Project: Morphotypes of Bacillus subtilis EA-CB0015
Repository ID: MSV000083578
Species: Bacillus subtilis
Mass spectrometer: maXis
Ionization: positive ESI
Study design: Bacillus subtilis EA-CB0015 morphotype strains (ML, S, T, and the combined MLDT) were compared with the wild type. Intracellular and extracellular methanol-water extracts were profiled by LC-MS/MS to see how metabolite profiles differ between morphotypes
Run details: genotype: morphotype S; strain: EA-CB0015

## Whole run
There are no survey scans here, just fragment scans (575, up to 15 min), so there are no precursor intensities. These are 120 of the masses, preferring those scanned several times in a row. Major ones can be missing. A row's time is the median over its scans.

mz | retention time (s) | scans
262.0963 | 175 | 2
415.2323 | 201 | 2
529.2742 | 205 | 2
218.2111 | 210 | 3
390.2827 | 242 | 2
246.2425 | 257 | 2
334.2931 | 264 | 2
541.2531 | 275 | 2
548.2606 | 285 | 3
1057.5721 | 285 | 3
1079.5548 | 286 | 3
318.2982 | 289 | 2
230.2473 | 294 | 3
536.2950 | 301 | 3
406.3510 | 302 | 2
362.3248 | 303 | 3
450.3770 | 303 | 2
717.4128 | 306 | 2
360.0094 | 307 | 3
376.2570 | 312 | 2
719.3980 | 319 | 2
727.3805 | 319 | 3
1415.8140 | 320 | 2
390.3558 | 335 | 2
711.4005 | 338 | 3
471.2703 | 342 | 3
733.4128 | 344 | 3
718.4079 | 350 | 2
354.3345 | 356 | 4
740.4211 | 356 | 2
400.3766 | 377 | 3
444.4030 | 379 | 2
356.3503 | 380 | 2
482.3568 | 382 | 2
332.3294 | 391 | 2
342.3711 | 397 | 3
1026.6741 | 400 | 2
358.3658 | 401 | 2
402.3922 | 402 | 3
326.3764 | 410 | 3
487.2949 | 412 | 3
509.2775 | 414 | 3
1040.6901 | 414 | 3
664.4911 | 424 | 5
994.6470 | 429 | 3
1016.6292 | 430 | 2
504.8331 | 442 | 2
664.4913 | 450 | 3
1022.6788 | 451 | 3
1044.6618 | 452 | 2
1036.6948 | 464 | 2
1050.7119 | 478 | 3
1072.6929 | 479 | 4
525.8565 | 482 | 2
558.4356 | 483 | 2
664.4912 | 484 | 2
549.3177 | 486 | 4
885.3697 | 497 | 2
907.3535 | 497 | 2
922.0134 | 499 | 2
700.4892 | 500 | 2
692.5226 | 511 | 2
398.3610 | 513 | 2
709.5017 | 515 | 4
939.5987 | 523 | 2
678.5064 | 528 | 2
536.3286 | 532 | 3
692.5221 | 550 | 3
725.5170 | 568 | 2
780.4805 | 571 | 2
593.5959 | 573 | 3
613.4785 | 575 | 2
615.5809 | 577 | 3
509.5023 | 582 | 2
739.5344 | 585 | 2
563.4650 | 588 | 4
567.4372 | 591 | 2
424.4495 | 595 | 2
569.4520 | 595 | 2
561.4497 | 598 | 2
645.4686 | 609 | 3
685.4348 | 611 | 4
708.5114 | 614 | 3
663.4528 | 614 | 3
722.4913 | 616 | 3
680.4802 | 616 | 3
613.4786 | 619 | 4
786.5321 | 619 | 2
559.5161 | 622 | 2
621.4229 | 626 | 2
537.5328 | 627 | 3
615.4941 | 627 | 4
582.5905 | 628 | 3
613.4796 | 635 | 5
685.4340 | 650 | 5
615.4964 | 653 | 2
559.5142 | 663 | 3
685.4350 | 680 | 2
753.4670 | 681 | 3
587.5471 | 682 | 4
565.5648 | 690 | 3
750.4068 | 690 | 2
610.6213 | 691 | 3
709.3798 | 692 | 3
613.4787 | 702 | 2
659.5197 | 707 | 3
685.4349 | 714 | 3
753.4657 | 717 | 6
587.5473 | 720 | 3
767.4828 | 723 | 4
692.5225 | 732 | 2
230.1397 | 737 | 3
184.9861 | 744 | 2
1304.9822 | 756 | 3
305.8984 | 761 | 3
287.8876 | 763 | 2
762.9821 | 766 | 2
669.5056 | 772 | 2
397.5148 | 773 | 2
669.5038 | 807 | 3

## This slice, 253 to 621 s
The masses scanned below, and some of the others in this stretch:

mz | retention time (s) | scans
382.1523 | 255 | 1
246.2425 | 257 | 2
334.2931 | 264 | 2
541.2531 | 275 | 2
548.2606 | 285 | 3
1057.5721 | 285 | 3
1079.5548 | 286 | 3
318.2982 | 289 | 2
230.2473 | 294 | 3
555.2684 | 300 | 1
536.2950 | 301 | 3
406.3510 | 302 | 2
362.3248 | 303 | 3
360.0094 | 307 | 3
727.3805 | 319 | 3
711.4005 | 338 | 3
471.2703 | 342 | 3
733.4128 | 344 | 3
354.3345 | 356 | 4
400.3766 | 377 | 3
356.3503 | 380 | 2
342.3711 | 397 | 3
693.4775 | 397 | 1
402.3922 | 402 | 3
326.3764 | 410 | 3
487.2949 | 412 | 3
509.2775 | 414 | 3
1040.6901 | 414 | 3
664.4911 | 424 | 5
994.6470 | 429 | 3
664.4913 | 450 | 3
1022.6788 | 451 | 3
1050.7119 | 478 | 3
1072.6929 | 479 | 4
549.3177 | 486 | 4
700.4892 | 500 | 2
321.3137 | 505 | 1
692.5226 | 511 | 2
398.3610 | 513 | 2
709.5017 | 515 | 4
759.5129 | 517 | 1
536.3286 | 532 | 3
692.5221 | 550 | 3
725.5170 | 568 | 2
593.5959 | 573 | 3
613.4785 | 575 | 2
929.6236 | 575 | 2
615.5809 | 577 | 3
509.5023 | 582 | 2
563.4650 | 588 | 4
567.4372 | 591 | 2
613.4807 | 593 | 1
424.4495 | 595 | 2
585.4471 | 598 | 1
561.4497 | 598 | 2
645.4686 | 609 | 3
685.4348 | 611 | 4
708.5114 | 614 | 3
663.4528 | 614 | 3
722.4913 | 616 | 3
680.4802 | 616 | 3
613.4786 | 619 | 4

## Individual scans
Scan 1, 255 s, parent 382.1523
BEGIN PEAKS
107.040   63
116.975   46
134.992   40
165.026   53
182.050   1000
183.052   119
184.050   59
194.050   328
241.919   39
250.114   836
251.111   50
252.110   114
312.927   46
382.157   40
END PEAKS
Likely formula C16H23N5O4S ([M+H]+, ion C16H24N5O4S+). Estimated probability 0.70.
Fragment ions:
- 116.975 = C2HN2O2S+
- 250.114 = C11H16N5S+
- 252.110 = C10H14N5O3+
- 382.157 = C16H24N5O4S+ (precursor)
Candidates for C16H23N5O4S [M+H]+, with the chance of each:
- CSc1nc(NCC=C(C)C)c2ncn(C3OC(CO)C(O)C3O)c2n1 0.24
- C=C(C)CCNc1nc(SC)nc2c1ncn2C1OC(CO)C(O)C1O 0.14
- CSc1nc(NC=CC(C)C)c2ncn(C3OC(CO)C(O)C3O)c2n1 0.03
- none of these 0.59

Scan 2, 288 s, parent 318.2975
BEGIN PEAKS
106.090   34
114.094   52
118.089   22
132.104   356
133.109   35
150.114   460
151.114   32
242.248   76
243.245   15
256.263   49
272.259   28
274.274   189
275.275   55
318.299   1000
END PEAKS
Ion formula probably C18H40NO3+. May be an in-source fragment. Estimated probability 0.57.
Fragment ions:
- 150.114 = C6H16NO3+
- 242.248 = C15H32NO+ (C3H8O2 lost)
- 256.263 = C16H34NO+ (C2H6O2 lost)
- 272.259 = C16H34NO2+ (C2H6O lost)
- 274.274 = C16H36NO2+ (C2H4O lost)
- 318.299 = C18H40NO3+ (precursor)

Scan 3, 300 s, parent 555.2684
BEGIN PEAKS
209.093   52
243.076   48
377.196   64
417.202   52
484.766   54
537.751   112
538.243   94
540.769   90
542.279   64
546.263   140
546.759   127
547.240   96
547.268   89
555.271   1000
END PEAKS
Mass differences fit NH3 to 538.243.

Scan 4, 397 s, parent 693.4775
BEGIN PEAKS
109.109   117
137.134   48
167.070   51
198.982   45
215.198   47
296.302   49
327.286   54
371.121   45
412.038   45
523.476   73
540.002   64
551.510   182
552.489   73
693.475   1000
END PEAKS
By mass alone: 137.134 C10H17+.

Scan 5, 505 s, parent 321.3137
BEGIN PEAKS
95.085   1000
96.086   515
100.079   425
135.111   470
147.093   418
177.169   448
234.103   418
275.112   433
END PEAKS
Ion formula probably C22H41O+. A better scan would help confirm this. Some main peaks are unassigned, so the spectrum may be mixed.

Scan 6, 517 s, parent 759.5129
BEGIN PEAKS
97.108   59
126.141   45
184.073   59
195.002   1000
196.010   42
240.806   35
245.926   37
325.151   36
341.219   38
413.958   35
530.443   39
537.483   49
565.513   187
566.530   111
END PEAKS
Likely formula C39H77O10P ([M+Na]+, ion C39H77NaO10P+). Estimated probability 0.75. Class: Glycerophospholipids.
Fragment ions:
- 195.002 = C3H9NaO6P+

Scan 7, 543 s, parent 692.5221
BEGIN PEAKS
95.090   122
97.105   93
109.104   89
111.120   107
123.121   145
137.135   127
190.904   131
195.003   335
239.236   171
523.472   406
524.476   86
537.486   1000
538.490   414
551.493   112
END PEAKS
A weak lead: PE 32:0, C37H74NO8P, [M+H]+. Estimated probability 0.52.
Fragment ions:
- 239.236 = C16H31O+
- 523.472 = C33H63O4+
- 537.486 = C34H65O4+

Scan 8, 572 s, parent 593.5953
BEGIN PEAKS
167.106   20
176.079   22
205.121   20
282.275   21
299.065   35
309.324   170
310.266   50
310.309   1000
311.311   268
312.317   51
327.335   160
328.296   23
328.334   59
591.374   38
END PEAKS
[M+H]+ of C38H76N2O2; a weak lead is CCCCCCCCCCCCCCCCCC(=O)NCCNC(=O)CCCCCCCCCCCCCCCCC or something close to it. A better scan would help confirm this. Estimated probability 0.61.
Fragment ions:
- 310.309 = C20H40NO+
- 327.335 = C20H43N2O+

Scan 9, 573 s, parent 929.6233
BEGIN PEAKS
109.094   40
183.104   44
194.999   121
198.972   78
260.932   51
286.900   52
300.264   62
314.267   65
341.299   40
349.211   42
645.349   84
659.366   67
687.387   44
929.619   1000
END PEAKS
Ion formula probably C52H91NaO10P+.

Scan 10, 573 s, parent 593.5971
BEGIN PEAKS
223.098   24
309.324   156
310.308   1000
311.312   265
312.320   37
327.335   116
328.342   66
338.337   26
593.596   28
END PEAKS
Composition C38H77N2O2+; not identified further. A better scan would help confirm this.

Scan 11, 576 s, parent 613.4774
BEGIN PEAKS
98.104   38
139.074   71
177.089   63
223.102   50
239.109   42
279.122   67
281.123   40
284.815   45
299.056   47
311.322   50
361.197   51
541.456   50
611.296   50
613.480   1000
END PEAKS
Ion formula probably C37H66NaO5+. This ion alone may not settle the call.

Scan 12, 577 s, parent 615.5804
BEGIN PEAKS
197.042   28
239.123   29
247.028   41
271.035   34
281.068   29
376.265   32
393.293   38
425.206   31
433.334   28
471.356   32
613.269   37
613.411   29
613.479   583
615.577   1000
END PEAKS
Comes out with scan 8, and the two masses fit one molecule, C38H76N2O2, as [M+H]+ there and [M+Na]+ here. So this ion is probably C38H76N2NaO2+.

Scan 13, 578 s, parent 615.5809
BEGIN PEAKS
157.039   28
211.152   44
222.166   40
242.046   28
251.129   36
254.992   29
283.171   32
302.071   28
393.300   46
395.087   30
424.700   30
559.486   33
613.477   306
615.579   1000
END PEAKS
Elutes with scan 8, and the two masses fit one molecule, C38H76N2O2, as [M+H]+ there and [M+Na]+ here. The ion is then C38H76N2NaO2+.

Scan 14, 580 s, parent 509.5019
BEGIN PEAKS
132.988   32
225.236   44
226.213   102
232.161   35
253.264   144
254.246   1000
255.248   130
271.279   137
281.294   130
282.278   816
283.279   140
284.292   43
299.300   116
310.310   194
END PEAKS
Composition C32H65N2O2+; not identified further. A better scan would help confirm this.

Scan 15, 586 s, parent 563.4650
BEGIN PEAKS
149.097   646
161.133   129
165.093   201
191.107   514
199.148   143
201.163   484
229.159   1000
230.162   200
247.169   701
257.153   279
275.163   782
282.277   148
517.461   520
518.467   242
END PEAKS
Likely formula C35H62O5 ([M+H]+, ion C35H63O5+). Estimated probability 0.87.
Fragment ions:
- 149.097 = C10H13O+
- 161.133 = C12H17+
- 165.093 = C10H13O2+
- 191.107 = C12H15O2+
- 199.148 = C15H19+
- 201.163 = C15H21+
- 229.159 = C16H21O+
- 247.169 = C16H23O2+
- 257.153 = C17H21O2+
- 275.163 = C17H23O3+
- 517.461 = C34H61O3+ (CH2O2 lost)

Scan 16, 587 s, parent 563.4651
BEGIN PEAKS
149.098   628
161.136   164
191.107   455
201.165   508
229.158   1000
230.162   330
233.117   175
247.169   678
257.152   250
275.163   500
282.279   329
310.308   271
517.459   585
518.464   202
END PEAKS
Likely formula C35H62O5 ([M+H]+, ion C35H63O5+). Estimated probability 0.86.
Fragment ions:
- 149.098 = C10H13O+
- 191.107 = C12H15O2+
- 201.165 = C15H21+
- 229.158 = C16H21O+
- 233.117 = C14H17O3+
- 247.169 = C16H23O2+
- 257.152 = C17H21O2+
- 275.163 = C17H23O3+
- 517.459 = C34H61O3+ (CH2O2 lost)

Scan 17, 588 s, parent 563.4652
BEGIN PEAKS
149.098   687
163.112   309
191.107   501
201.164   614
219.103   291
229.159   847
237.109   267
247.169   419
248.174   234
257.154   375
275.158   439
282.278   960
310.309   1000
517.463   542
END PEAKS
Likely formula C35H62O5 ([M+H]+, ion C35H63O5+). A better scan would help confirm this. Estimated probability 0.81.
Fragment ions:
- 149.098 = C10H13O+
- 163.112 = C11H15O+
- 191.107 = C12H15O2+
- 201.164 = C15H21+
- 219.103 = C13H15O3+
- 229.159 = C16H21O+
- 247.169 = C16H23O2+
- 257.154 = C17H21O2+
- 517.463 = C34H61O3+ (CH2O2 lost)

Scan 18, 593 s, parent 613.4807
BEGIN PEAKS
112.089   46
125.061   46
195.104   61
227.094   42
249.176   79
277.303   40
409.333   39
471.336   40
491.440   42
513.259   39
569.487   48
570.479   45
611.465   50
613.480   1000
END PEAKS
Ion formula probably C37H66NaO5+. This ion alone may not settle the call.

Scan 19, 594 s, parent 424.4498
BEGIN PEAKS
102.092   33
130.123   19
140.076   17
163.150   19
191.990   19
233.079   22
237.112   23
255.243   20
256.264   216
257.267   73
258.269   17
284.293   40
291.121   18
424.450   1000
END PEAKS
[M+H]+ of C28H57NO; probably N-dodecylhexadecanamide, CCCCCCCCCCCCCCCC(=O)NCCCCCCCCCCCC or a near isomer. Estimated probability 0.72. Class: Fatty Acyls.
Fragment ions:
- 102.092 = C5H12NO+
- 130.123 = C7H16NO+
- 256.264 = C16H34NO+
- 284.293 = C18H38NO+
- 424.450 = C28H58NO+ (precursor)

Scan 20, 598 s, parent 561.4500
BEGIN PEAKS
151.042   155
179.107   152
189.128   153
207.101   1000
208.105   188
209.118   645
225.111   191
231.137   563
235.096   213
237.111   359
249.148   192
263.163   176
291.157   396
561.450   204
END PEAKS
Likely formula C35H60O5 ([M+H]+, ion C35H61O5+). Estimated probability 0.80.
Fragment ions:
- 179.107 = C11H15O2+
- 189.128 = C13H17O+
- 207.101 = C12H15O3+
- 209.118 = C12H17O3+
- 225.111 = C12H17O4+
- 231.137 = C15H19O2+
- 235.096 = C13H15O4+
- 237.111 = C13H17O4+
- 249.148 = C15H21O3+
- 263.163 = C16H23O3+
- 561.450 = C35H61O5+ (precursor)

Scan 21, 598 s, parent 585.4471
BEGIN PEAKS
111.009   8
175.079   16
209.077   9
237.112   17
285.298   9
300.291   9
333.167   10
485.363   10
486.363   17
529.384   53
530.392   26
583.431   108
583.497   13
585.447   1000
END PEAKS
Ion formula probably C35H62NaO5+. This ion alone may not settle the call.

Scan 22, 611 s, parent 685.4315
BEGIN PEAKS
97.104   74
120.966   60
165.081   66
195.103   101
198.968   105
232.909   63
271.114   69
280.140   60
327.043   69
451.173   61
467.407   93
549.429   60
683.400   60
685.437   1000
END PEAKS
Ion formula probably C42H63NaO4P+. This ion alone may not settle the call.

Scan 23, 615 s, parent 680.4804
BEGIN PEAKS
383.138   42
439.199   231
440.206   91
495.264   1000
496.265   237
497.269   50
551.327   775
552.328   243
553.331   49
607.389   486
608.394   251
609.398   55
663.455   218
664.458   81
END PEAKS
Likely Tris(2,4-di-tert-butylphenyl)phosphate, CC(C)(C)c1ccc(OP(=O)(Oc2ccc(C(C)(C)C)cc2C(C)(C)C)Oc2ccc(C(C)(C)C)cc2C(C)(C)C)c(C(C)(C)C)c1 (C42H63O4P, [M+NH4]+). Estimated probability 0.80. Class: Organic phosphoric acids and derivatives.
Fragment ions:
- 495.264 = C30H40O4P+
- 551.327 = C34H48O4P+
- 607.389 = C38H56O4P+ (C4H11N lost)
- 663.455 = C42H64O4P+ (NH3 lost)
Candidates for C42H63O4P [M+NH4]+, with the chance of each:
- Tris(2,4-di-tert-butylphenyl)phosphate, CC(C)(C)c1ccc(OP(=O)(Oc2ccc(C(C)(C)C)cc2C(C)(C)C)Oc2ccc(C(C)(C)C)cc2C(C)(C)C)c(C(C)(C)C)c1 0.80
- none of these 0.20

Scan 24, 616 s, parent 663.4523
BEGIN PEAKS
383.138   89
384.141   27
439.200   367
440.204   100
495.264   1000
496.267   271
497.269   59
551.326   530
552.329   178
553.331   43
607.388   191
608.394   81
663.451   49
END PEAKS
Elutes with scan 23, and the two masses fit one molecule, C42H63O4P, as [M+NH4]+ there and [M+H]+ here. C42H63O4P, seen as [M+H]+. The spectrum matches Tris(2,4-di-tert-butylphenyl)phosphate, CC(C)(C)c1ccc(OP(=O)(Oc2ccc(C(C)(C)C)cc2C(C)(C)C)Oc2ccc(C(C)(C)C)cc2C(C)(C)C)c(C(C)(C)C)c1 (MSI level 2). Compound class: Organic acids and derivatives / Organic phosphoric acids and derivatives.
Fragment ions:
- 495.264 = C30H40O4P+
- 551.326 = C34H48O4P+
- 607.388 = C38H56O4P+ (C4H8 lost)
- 663.451 = C42H64O4P+ (precursor)

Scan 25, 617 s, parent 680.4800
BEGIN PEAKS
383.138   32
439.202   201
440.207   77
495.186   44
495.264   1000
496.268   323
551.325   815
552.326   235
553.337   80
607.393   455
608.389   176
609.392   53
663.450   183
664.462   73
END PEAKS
Likely Tris(2,4-di-tert-butylphenyl)phosphate, CC(C)(C)c1ccc(OP(=O)(Oc2ccc(C(C)(C)C)cc2C(C)(C)C)Oc2ccc(C(C)(C)C)cc2C(C)(C)C)c(C(C)(C)C)c1 (C42H63O4P, [M+NH4]+). Estimated probability 0.80. Class: Organic phosphoric acids and derivatives.
Fragment ions:
- 439.202 = C26H32O4P+
- 495.264 = C30H40O4P+
- 551.325 = C34H48O4P+
- 607.393 = C38H56O4P+ (C4H11N lost)
- 608.389 = C37H55NO4P+ (C5H12 lost)
- 663.450 = C42H64O4P+ (NH3 lost)
Candidates for C42H63O4P [M+NH4]+, with the chance of each:
- Tris(2,4-di-tert-butylphenyl)phosphate, CC(C)(C)c1ccc(OP(=O)(Oc2ccc(C(C)(C)C)cc2C(C)(C)C)Oc2ccc(C(C)(C)C)cc2C(C)(C)C)c(C(C)(C)C)c1 0.80
- none of these 0.20

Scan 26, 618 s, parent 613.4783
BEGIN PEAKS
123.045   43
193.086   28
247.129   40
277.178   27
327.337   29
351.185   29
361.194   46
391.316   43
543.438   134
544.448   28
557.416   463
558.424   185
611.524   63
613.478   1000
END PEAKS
Mass differences fit C4H8 to 557.416. Formula candidates: C34H65N2O7+, score 0.17.

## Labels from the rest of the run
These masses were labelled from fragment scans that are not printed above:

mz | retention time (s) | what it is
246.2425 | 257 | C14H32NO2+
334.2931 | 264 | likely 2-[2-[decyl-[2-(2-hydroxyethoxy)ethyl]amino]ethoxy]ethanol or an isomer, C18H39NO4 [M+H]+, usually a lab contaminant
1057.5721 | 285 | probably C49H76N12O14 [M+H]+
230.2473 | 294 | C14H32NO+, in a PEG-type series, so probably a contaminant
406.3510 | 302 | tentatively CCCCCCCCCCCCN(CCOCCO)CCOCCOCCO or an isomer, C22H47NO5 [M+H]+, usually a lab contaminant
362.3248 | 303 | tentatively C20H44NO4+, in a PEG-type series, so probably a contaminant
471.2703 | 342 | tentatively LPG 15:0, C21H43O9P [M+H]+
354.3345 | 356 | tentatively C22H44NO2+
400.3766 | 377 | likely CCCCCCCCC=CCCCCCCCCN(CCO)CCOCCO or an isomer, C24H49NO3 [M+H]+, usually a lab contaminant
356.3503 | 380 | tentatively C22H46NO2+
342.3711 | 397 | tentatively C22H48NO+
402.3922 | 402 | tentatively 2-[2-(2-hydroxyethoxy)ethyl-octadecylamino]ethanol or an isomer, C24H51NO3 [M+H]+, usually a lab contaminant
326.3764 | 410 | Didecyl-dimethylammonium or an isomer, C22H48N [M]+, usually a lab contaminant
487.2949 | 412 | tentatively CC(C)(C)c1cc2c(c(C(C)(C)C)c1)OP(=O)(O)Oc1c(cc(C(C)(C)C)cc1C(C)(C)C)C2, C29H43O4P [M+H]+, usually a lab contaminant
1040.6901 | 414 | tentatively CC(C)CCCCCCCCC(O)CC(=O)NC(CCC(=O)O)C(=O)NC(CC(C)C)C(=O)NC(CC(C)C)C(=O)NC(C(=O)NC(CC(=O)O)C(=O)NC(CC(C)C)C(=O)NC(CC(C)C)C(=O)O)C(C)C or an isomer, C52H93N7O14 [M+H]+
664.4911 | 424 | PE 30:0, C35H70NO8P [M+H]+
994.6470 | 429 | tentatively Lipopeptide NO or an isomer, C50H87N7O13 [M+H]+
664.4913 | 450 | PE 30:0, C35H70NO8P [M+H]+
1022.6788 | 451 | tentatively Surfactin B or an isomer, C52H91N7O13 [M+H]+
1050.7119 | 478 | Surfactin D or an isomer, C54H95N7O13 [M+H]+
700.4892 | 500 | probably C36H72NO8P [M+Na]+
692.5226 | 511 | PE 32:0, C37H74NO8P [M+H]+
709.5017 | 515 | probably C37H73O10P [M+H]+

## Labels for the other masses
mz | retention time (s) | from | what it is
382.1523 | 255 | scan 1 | probably C16H23N5O4S [M+H]+
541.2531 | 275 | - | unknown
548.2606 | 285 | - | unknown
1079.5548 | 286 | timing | probably [M+Na]+ of the molecule that gives 1057.5721 (C49H76N12O14)
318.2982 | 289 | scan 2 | tentatively C18H40NO3+, in a PEG-type series, so probably a contaminant
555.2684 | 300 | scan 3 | unknown
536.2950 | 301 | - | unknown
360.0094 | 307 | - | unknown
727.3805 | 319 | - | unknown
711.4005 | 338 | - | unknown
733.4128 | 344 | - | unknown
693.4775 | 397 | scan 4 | unknown
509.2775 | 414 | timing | probably [M+Na]+ of the molecule that gives 487.2949 (C29H43O4P), usually a lab contaminant
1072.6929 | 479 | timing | probably [M+Na]+ of the molecule that gives 1050.7119 (Surfactin D or an isomer)
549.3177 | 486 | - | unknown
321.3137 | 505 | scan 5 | tentatively C22H41O+ (the spectrum may be mixed)
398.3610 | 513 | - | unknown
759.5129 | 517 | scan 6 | probably C39H77O10P [M+Na]+
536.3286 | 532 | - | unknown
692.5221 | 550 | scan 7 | tentatively PE 32:0, C37H74NO8P [M+H]+
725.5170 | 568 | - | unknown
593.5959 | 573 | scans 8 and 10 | tentatively CCCCCCCCCCCCCCCCCC(=O)NCCNC(=O)CCCCCCCCCCCCCCCCC or an isomer, C38H76N2O2 [M+H]+, usually a lab contaminant
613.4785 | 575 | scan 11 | tentatively C37H66NaO5+
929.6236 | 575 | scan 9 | tentatively C52H91NaO10P+
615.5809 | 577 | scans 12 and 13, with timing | probably [M+Na]+ of the molecule that gives 593.5959 (C38H76N2O2), usually a lab contaminant
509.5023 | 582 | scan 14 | probably C32H65N2O2+
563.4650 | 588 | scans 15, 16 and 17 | probably C35H62O5 [M+H]+
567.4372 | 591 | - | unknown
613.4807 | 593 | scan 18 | tentatively C37H66NaO5+
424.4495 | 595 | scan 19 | likely N-dodecylhexadecanamide or an isomer, C28H57NO [M+H]+, usually a lab contaminant
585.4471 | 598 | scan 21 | tentatively C35H62NaO5+
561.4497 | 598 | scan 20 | probably C35H60O5 [M+H]+
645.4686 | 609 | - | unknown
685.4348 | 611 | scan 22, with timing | probably [M+Na]+ of the molecule that gives 663.4528 (putatively Tris(2,4-di-tert-butylphenyl)phosphate), usually a lab contaminant
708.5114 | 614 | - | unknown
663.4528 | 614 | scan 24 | putatively Tris(2,4-di-tert-butylphenyl)phosphate, C42H63O4P [M+H]+, usually a lab contaminant
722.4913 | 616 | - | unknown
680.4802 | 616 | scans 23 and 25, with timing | probably [M+NH4]+ of the molecule that gives 663.4528 (putatively Tris(2,4-di-tert-butylphenyl)phosphate), usually a lab contaminant
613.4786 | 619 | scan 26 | unknown

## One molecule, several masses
- At 285 s, 2 masses probably come from one molecule, C49H76N12O14: 1057.5721 [M+H]+ and 1079.5548 [M+Na]+.
- At 412 s, 2 masses probably come from one molecule, tentatively CC(C)(C)c1cc2c(c(C(C)(C)C)c1)OP(=O)(O)Oc1c(cc(C(C)(C)C)cc1C(C)(C)C)C2 (C29H43O4P), usually a lab contaminant: 487.2949 [M+H]+ and 509.2775 [M+Na]+.
- At 478 s, 2 masses probably come from one molecule, Surfactin D or an isomer (C54H95N7O13): 1050.7119 [M+H]+ and 1072.6929 [M+Na]+.
- At 573 s, 2 masses probably come from one molecule, tentatively CCCCCCCCCCCCCCCCCC(=O)NCCNC(=O)CCCCCCCCCCCCCCCCC or an isomer (C38H76N2O2), usually a lab contaminant: 593.5959 [M+H]+ and 615.5809 [M+Na]+.
- At 614 s, 3 masses probably come from one molecule, putatively Tris(2,4-di-tert-butylphenyl)phosphate (C42H63O4P), usually a lab contaminant: 663.4528 [M+H]+, 685.4348 [M+Na]+ and 680.4802 [M+NH4]+.